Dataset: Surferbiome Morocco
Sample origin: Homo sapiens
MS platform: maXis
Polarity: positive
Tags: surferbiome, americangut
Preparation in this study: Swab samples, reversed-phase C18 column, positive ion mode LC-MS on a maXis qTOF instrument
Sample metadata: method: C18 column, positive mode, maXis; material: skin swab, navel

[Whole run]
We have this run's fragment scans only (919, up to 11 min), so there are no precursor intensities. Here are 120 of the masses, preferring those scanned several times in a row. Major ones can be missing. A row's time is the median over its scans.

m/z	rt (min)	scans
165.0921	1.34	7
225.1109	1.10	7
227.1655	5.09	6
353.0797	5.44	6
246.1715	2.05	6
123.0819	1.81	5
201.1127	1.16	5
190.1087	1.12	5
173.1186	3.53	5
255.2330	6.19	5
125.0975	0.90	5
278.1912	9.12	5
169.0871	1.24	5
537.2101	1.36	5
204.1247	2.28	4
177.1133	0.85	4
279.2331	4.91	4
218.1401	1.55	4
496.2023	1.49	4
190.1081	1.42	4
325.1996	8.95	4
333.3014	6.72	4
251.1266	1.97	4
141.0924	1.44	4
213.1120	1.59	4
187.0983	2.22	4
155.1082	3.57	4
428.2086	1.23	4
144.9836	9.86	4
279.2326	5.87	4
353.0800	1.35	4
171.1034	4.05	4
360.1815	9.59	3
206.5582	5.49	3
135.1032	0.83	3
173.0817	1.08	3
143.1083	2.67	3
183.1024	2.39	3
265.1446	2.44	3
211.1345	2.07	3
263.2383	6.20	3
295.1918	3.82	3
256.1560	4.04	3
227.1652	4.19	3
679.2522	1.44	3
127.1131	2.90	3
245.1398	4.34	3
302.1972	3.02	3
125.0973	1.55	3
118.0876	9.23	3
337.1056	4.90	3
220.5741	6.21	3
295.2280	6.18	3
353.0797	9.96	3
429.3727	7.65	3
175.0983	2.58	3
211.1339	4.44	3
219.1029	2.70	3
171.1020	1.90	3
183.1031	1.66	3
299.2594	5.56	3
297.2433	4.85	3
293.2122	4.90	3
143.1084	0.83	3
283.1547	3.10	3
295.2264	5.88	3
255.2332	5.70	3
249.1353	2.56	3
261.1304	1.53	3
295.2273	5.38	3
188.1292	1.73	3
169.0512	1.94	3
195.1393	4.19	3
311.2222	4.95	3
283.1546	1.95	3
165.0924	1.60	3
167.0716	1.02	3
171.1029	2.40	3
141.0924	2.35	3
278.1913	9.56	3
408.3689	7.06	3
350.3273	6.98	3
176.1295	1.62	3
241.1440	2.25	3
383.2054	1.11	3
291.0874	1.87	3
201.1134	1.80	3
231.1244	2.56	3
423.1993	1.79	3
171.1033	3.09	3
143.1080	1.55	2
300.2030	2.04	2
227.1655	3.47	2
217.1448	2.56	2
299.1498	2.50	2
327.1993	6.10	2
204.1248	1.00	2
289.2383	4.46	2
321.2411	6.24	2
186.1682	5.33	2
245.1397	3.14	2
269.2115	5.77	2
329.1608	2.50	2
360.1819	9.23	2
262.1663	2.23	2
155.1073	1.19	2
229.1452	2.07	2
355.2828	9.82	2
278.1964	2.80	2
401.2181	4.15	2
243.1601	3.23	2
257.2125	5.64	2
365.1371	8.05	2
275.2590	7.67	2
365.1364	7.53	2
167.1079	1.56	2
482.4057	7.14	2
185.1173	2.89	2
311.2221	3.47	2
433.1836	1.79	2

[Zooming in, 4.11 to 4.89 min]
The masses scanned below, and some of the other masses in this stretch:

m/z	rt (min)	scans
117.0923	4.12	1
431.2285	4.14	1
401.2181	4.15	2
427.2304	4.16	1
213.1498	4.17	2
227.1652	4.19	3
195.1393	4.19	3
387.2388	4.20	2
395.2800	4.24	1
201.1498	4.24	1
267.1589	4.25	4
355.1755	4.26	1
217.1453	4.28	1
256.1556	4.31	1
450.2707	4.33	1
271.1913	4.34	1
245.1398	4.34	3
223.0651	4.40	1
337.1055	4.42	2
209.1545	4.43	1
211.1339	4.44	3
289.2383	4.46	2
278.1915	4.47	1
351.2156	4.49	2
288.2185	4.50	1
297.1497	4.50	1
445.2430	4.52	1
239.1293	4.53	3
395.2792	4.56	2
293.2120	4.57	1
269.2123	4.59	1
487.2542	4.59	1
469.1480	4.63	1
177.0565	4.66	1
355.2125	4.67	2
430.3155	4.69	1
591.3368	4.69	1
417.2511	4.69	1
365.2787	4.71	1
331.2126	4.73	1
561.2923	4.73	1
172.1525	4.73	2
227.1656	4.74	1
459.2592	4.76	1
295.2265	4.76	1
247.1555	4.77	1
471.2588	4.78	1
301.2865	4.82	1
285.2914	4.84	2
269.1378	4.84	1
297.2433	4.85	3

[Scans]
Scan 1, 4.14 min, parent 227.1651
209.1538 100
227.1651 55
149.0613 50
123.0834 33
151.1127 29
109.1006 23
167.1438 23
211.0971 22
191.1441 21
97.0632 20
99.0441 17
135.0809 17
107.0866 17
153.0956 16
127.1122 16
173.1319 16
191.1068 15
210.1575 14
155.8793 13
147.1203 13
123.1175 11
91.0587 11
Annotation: Ion formula C13H23O3+; adduct and structure open. Confidence 0.93.
Peak formulas, by exact mass:
- 99.0441 C5H7O2+ (C8H16O lost)
- 107.0866 C8H11+ (C5H12O3 lost)
- 109.1006 C8H13+ (C5H10O3 lost)
- 123.1175 C9H15+ (C4H8O3 lost)
- 127.1122 C8H15O+ (C5H8O2 lost)
- 151.1127 C10H15O+ (C3H8O2 lost)
- 167.1438 C11H19O+ (C2H4O2 lost)
- 191.1441 C13H19O+ (2 H2O lost)
- 209.1538 C13H21O2+ (H2O lost)
- 227.1651 C13H23O3+ (precursor)

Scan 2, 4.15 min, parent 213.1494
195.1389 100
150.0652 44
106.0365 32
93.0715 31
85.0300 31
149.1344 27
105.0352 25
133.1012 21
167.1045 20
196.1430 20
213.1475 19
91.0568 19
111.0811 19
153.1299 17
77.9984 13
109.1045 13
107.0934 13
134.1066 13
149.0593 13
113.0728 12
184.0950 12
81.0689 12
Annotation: Ion formula C12H21O3+; adduct and structure open. Confidence 0.99.
Peak formulas, by exact mass:
- 81.0689 C6H9+ (C6H12O3 lost)
- 85.0300 C4H5O2+ (C8H16O lost)
- 93.0715 C7H9+ (C5H12O3 lost)
- 105.0352 C7H5O+
- 111.0811 C7H11O+ (C5H10O2 lost)
- 133.1012 C10H13+
- 149.1344 C11H17+ (CH2O2 + H2O lost)
- 153.1299 C10H17O+ (C2H4O2 lost)
- 195.1389 C12H19O2+ (H2O lost)
Structure candidates for C12H20O3 [M+H]+, most likely first:
- Dihydrojasmonic Acid, CCCCCC1C(=O)CCC1CC(=O)O, p=6%
- 4-hydroxy-8-propyl-2,3,4,7,8,9-hexahydrooxecin-10-one, CCCC1CC=CC(O)CCOC(=O)C1, p=6%
- not listed, p=88%

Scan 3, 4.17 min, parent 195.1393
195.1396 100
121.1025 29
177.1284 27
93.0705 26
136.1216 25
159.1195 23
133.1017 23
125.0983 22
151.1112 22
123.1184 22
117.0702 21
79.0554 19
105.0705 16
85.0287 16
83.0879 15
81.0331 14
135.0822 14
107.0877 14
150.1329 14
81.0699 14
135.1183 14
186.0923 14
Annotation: Ion formula C12H19O2+; adduct and structure open. Confidence 0.99.
Peak formulas, by exact mass:
- 79.0554 C6H7+ (C6H12O2 lost)
- 81.0331 C5H5O+ (C7H14O lost)
- 81.0699 C6H9+ (C6H10O2 lost)
- 83.0879 C6H11+ (C6H8O2 lost)
- 85.0287 C4H5O2+ (C8H14 lost)
- 93.0705 C7H9+ (C5H10O2 lost)
- 105.0705 C8H9+ (C4H10O2 lost)
- 107.0877 C8H11+ (C4H8O2 lost)
- 117.0702 C9H9+
- 121.1025 C9H13+ (C3H6O2 lost)
- 123.1184 C9H15+ (C3H4O2 lost)
- 125.0983 C8H13O+ (C4H6O lost)
- 133.1017 C10H13+ (C2H6O2 lost)
- 135.0822 C9H11O+ (C3H8O lost)
- 135.1183 C10H15+ (C2H4O2 lost)
- 159.1195 C12H15+ (2 H2O lost)
- 177.1284 C12H17O+ (H2O lost)
- 195.1396 C12H19O2+ (precursor)

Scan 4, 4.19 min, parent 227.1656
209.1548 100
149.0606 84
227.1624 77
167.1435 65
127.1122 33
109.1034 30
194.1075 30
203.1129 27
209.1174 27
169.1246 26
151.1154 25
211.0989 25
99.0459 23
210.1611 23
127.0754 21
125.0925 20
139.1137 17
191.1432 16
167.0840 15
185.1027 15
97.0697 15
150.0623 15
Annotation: Losses from the precursor: H2O to 209.1548, 2 H2O to 191.1432, C2H4O2 to 167.1435. Small ions: 109.1034 C8H13+. No confident formula. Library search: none.

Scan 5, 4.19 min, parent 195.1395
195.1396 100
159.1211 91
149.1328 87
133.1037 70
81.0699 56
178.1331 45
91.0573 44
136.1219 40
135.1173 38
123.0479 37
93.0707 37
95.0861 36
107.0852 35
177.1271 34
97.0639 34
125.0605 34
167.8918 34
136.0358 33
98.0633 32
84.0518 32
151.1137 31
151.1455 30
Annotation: Ion formula C12H19O2+; adduct and structure open.

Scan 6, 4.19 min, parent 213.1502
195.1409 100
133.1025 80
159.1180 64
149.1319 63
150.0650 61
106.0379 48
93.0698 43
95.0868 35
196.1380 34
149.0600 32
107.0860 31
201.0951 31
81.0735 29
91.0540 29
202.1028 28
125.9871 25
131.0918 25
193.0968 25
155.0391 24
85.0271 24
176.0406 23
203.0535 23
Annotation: Ion formula C12H21O3+; adduct and structure open.

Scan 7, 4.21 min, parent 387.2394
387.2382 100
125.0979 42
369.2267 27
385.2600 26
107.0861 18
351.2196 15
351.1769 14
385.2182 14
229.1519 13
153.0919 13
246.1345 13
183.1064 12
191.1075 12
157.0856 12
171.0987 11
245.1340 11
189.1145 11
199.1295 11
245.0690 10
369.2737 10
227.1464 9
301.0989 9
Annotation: Best ion formula, uncertain: C20H35O7+. Another ion of the same compound would help confirm this.

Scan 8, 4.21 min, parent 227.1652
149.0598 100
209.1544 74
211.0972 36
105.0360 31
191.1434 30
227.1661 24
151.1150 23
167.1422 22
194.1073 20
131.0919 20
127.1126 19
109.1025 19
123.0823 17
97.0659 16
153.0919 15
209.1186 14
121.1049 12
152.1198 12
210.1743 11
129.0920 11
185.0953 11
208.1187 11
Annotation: Best ion formula, uncertain: C13H23O3+.

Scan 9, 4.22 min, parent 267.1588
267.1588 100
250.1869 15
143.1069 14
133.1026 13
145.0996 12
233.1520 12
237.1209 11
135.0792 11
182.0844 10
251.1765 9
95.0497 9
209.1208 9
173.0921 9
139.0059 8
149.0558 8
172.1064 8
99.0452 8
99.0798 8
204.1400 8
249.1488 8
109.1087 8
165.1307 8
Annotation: Best ion formula, uncertain: C15H23O4+. The call may need more than this one scan.

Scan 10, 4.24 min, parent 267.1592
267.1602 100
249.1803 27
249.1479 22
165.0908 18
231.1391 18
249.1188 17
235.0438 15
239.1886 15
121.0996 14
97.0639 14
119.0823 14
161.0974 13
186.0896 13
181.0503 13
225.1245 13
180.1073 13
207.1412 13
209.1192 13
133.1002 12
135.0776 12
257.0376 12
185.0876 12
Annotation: Best ion formula, uncertain: C15H23O4+. This scan alone may not settle the call.

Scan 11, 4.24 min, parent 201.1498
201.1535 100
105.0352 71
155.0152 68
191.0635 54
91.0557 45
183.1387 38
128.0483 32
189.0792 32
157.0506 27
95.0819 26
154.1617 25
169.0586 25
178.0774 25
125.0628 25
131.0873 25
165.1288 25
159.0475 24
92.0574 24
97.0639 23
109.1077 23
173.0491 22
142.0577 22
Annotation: Losses from the precursor: H2O to 183.1387, 2 H2O to 165.1288. No confident formula. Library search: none.

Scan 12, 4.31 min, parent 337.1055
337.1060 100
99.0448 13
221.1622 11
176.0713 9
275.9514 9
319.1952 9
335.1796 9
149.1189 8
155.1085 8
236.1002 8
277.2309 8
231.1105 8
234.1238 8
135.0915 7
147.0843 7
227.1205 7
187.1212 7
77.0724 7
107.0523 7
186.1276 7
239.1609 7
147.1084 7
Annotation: Ion formula C18H18NaO5+; adduct and structure open. Another ion of the same compound would help confirm this.

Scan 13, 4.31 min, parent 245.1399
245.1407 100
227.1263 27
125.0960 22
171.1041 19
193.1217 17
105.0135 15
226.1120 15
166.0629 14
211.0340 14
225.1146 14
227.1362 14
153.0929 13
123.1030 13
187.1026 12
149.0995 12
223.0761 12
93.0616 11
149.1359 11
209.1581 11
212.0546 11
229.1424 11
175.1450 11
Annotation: Best ion formula, uncertain: C12H21O5+. Possibly formed in the source.

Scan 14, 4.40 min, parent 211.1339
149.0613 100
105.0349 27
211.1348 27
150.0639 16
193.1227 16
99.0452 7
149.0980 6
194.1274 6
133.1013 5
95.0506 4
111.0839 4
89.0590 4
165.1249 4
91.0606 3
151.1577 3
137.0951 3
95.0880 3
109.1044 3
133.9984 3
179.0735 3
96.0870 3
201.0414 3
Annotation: C12H19O3+; most likely C12H18O3 as [M+H]+. No structure assigned. Confidence 0.90.
Peak formulas, by exact mass:
- 95.0506 C6H7O+ (C6H12O2 lost)
- 99.0452 C5H7O2+ (C7H12O lost)
- 105.0349 C7H5O+
- 133.1013 C10H13+ (C2H6O3 lost)
- 149.0613 C9H9O2+
- 149.0980 C10H13O+ (C2H6O2 lost)
- 193.1227 C12H17O2+ (H2O lost)
- 211.1348 C12H19O3+ (precursor)

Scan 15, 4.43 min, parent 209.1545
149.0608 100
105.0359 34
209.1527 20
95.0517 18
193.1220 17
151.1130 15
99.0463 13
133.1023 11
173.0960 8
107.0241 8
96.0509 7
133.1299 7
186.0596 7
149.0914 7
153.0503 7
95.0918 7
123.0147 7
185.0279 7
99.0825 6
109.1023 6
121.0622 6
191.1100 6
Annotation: Best ion formula, uncertain: C13H21O2+. The call may need more than this one scan. Confidence 0.77.
Peak formulas, by exact mass:
- 95.0517 C6H7O+ (C7H14O lost)
- 99.0463 C5H7O2+ (C8H14 lost)
- 99.0825 C6H11O+ (C7H10O lost)
- 105.0359 C7H5O+
- 109.1023 C8H13+ (C5H8O2 lost)
- 133.1023 C10H13+ (C3H8O2 lost)
- 151.1130 C10H15O+ (C3H6O lost)
- 193.1220 C12H17O2+ (CH4 lost)

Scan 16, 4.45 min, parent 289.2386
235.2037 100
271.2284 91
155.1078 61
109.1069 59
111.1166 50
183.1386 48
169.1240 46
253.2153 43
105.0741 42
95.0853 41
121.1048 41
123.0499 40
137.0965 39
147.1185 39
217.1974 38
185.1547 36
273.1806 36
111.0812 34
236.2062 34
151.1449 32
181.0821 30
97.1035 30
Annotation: Best ion formula, uncertain: C16H33O4+.

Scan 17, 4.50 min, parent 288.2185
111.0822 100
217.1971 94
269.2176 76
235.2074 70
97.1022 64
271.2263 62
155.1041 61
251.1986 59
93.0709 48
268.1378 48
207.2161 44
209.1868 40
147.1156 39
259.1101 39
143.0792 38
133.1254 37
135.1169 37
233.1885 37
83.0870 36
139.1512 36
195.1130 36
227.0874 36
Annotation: Best ion formula, uncertain: C15H30NO4+. Some main peaks are unassigned, so the spectrum may be mixed.

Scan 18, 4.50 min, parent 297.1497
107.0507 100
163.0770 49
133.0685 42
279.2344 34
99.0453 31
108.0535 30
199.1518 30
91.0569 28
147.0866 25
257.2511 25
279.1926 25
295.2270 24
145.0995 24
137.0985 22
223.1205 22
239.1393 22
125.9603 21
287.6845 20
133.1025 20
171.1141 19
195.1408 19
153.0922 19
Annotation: Best ion formula, uncertain: C19H21O3+. Some main peaks are unassigned, so the spectrum may be mixed.

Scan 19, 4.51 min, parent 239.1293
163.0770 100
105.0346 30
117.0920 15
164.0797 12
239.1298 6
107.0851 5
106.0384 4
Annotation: C13H19O4+; most likely C13H18O4 as [M+H]+. No structure assigned. Confidence 0.96. Class: Benzene and substituted derivatives.
Peak formulas, by exact mass:
- 105.0346 C7H5O+ (C6H14O3 lost)
- 107.0851 C8H11+ (C5H8O4 lost)
- 117.0920 C6H13O2+ (C7H6O2 lost)
- 163.0770 C10H11O2+ (C3H8O2 lost)
- 239.1298 C13H19O4+ (precursor)

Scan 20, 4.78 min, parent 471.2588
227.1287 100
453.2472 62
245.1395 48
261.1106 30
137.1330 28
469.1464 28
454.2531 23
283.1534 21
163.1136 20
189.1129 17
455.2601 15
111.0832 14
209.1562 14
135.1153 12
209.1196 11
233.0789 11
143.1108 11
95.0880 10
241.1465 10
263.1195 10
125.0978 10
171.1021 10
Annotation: Best ion formula, uncertain: C24H39O9+. Confidence 0.61.
Peak formulas, by exact mass:
- 95.0880 C7H11+
- 125.0978 C8H13O+
- 137.1330 C10H17+
- 163.1136 C11H15O+
- 171.1021 C9H15O3+
- 189.1129 C9H17O4+
- 209.1196 C12H17O3+
- 209.1562 C13H21O2+
- 227.1287 C12H19O4+
- 241.1465 C13H21O4+
- 245.1395 C12H21O5+
- 283.1534 C15H23O5+ (C9H16O4 lost)

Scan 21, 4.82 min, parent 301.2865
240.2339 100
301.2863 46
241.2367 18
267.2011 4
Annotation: C17H37N2O2+; most likely C17H36N2O2 as [M+H]+. No structure assigned. This scan alone may not settle the call. Confidence 0.74.
Peak formulas, by exact mass:
- 240.2339 C15H30NO+ (C2H7NO lost)
- 301.2863 C17H37N2O2+ (precursor)
Structure candidates, most likely first:
- lauramidopropyl dimethylamine oxide, CCCCCCCCCCCC(=O)NCCC[N+](C)(C)[O-] as [M+H]+, p=27%
- N-[3-(1-hydroxyethylamino)propyl]dodecanamide, CCCCCCCCCCCC(=O)NCCCNC(C)O as [M+H]+, p=5%
- N-[3-(2-hydroxyethylamino)propyl]dodecanamide, CCCCCCCCCCCC(=O)NCCCNCCO as [M+H]+, p=4%
- 3-(dodecanoylamino)propyl-hydroxy-dimethylazanium, CCCCCCCCCCCC(=O)NCCC[N+](C)(C)O as [M]+, p=4%
- N-[2-(2-hydroxyethylamino)ethyl]tridecanamide, CCCCCCCCCCCCC(=O)NCCNCCO as [M+H]+, p=3%
- not listed, p=57%

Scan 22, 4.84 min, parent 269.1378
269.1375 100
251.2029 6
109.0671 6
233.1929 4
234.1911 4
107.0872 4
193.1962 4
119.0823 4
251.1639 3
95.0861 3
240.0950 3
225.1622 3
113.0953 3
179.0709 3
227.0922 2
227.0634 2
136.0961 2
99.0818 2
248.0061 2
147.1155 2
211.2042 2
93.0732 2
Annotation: Best ion formula, uncertain: C12H22NaO5+. Another ion of the same compound would help confirm this.

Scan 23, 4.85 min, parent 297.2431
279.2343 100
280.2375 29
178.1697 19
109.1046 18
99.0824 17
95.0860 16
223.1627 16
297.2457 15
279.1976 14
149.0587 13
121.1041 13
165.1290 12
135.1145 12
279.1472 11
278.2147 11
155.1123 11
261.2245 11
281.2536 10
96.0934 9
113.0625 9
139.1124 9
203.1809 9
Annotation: Ion formula C18H33O3+; adduct and structure open.

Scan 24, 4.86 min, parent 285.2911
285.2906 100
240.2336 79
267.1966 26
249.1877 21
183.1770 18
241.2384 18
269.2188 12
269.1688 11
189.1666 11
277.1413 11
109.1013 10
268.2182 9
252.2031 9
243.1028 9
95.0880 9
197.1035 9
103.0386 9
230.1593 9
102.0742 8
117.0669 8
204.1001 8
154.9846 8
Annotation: Ion formula C17H37N2O+; adduct and structure open. This scan alone may not settle the call.

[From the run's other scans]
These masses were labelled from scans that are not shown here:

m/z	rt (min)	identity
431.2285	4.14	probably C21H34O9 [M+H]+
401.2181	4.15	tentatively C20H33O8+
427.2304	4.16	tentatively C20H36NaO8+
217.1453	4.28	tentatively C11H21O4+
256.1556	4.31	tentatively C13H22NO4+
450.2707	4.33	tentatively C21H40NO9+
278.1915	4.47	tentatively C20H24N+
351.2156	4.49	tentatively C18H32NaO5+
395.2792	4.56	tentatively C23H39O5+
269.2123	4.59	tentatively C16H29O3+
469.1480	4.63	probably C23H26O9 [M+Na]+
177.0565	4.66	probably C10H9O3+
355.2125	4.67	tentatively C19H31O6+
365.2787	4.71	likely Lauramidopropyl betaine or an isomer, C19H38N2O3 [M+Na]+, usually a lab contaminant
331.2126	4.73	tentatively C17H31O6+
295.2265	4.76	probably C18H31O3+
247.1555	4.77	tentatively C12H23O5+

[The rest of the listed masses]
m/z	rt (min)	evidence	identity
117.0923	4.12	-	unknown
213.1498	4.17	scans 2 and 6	C12H21O3+
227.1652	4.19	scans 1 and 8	C13H23O3+
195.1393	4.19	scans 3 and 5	C12H19O2+
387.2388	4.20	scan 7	tentatively C20H35O7+
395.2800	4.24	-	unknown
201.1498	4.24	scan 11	unknown
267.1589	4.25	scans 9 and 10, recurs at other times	tentatively C15H23O4+ (perhaps background, or a peak's tail)
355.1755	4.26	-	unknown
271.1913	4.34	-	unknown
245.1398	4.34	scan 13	tentatively C12H21O5+
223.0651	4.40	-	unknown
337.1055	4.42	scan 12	probably C18H18NaO5+
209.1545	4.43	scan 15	tentatively C13H21O2+
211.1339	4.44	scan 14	probably C12H18O3 [M+H]+
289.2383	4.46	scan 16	tentatively C16H33O4+
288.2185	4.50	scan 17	tentatively C15H30NO4+ (the spectrum may be mixed)
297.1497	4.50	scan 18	tentatively C19H21O3+ (the spectrum may be mixed)
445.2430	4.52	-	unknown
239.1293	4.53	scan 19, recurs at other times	probably C13H18O4 [M+H]+ (perhaps background, or a peak's tail)
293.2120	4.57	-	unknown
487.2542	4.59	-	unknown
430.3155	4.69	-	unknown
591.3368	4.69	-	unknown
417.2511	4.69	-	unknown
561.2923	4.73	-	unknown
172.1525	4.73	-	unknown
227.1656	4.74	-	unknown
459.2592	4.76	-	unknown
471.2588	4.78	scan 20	tentatively C24H39O9+
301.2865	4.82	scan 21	probably C17H36N2O2 [M+H]+
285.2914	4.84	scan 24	probably C17H37N2O+
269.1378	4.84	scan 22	tentatively C12H22NaO5+
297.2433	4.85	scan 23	probably C18H33O3+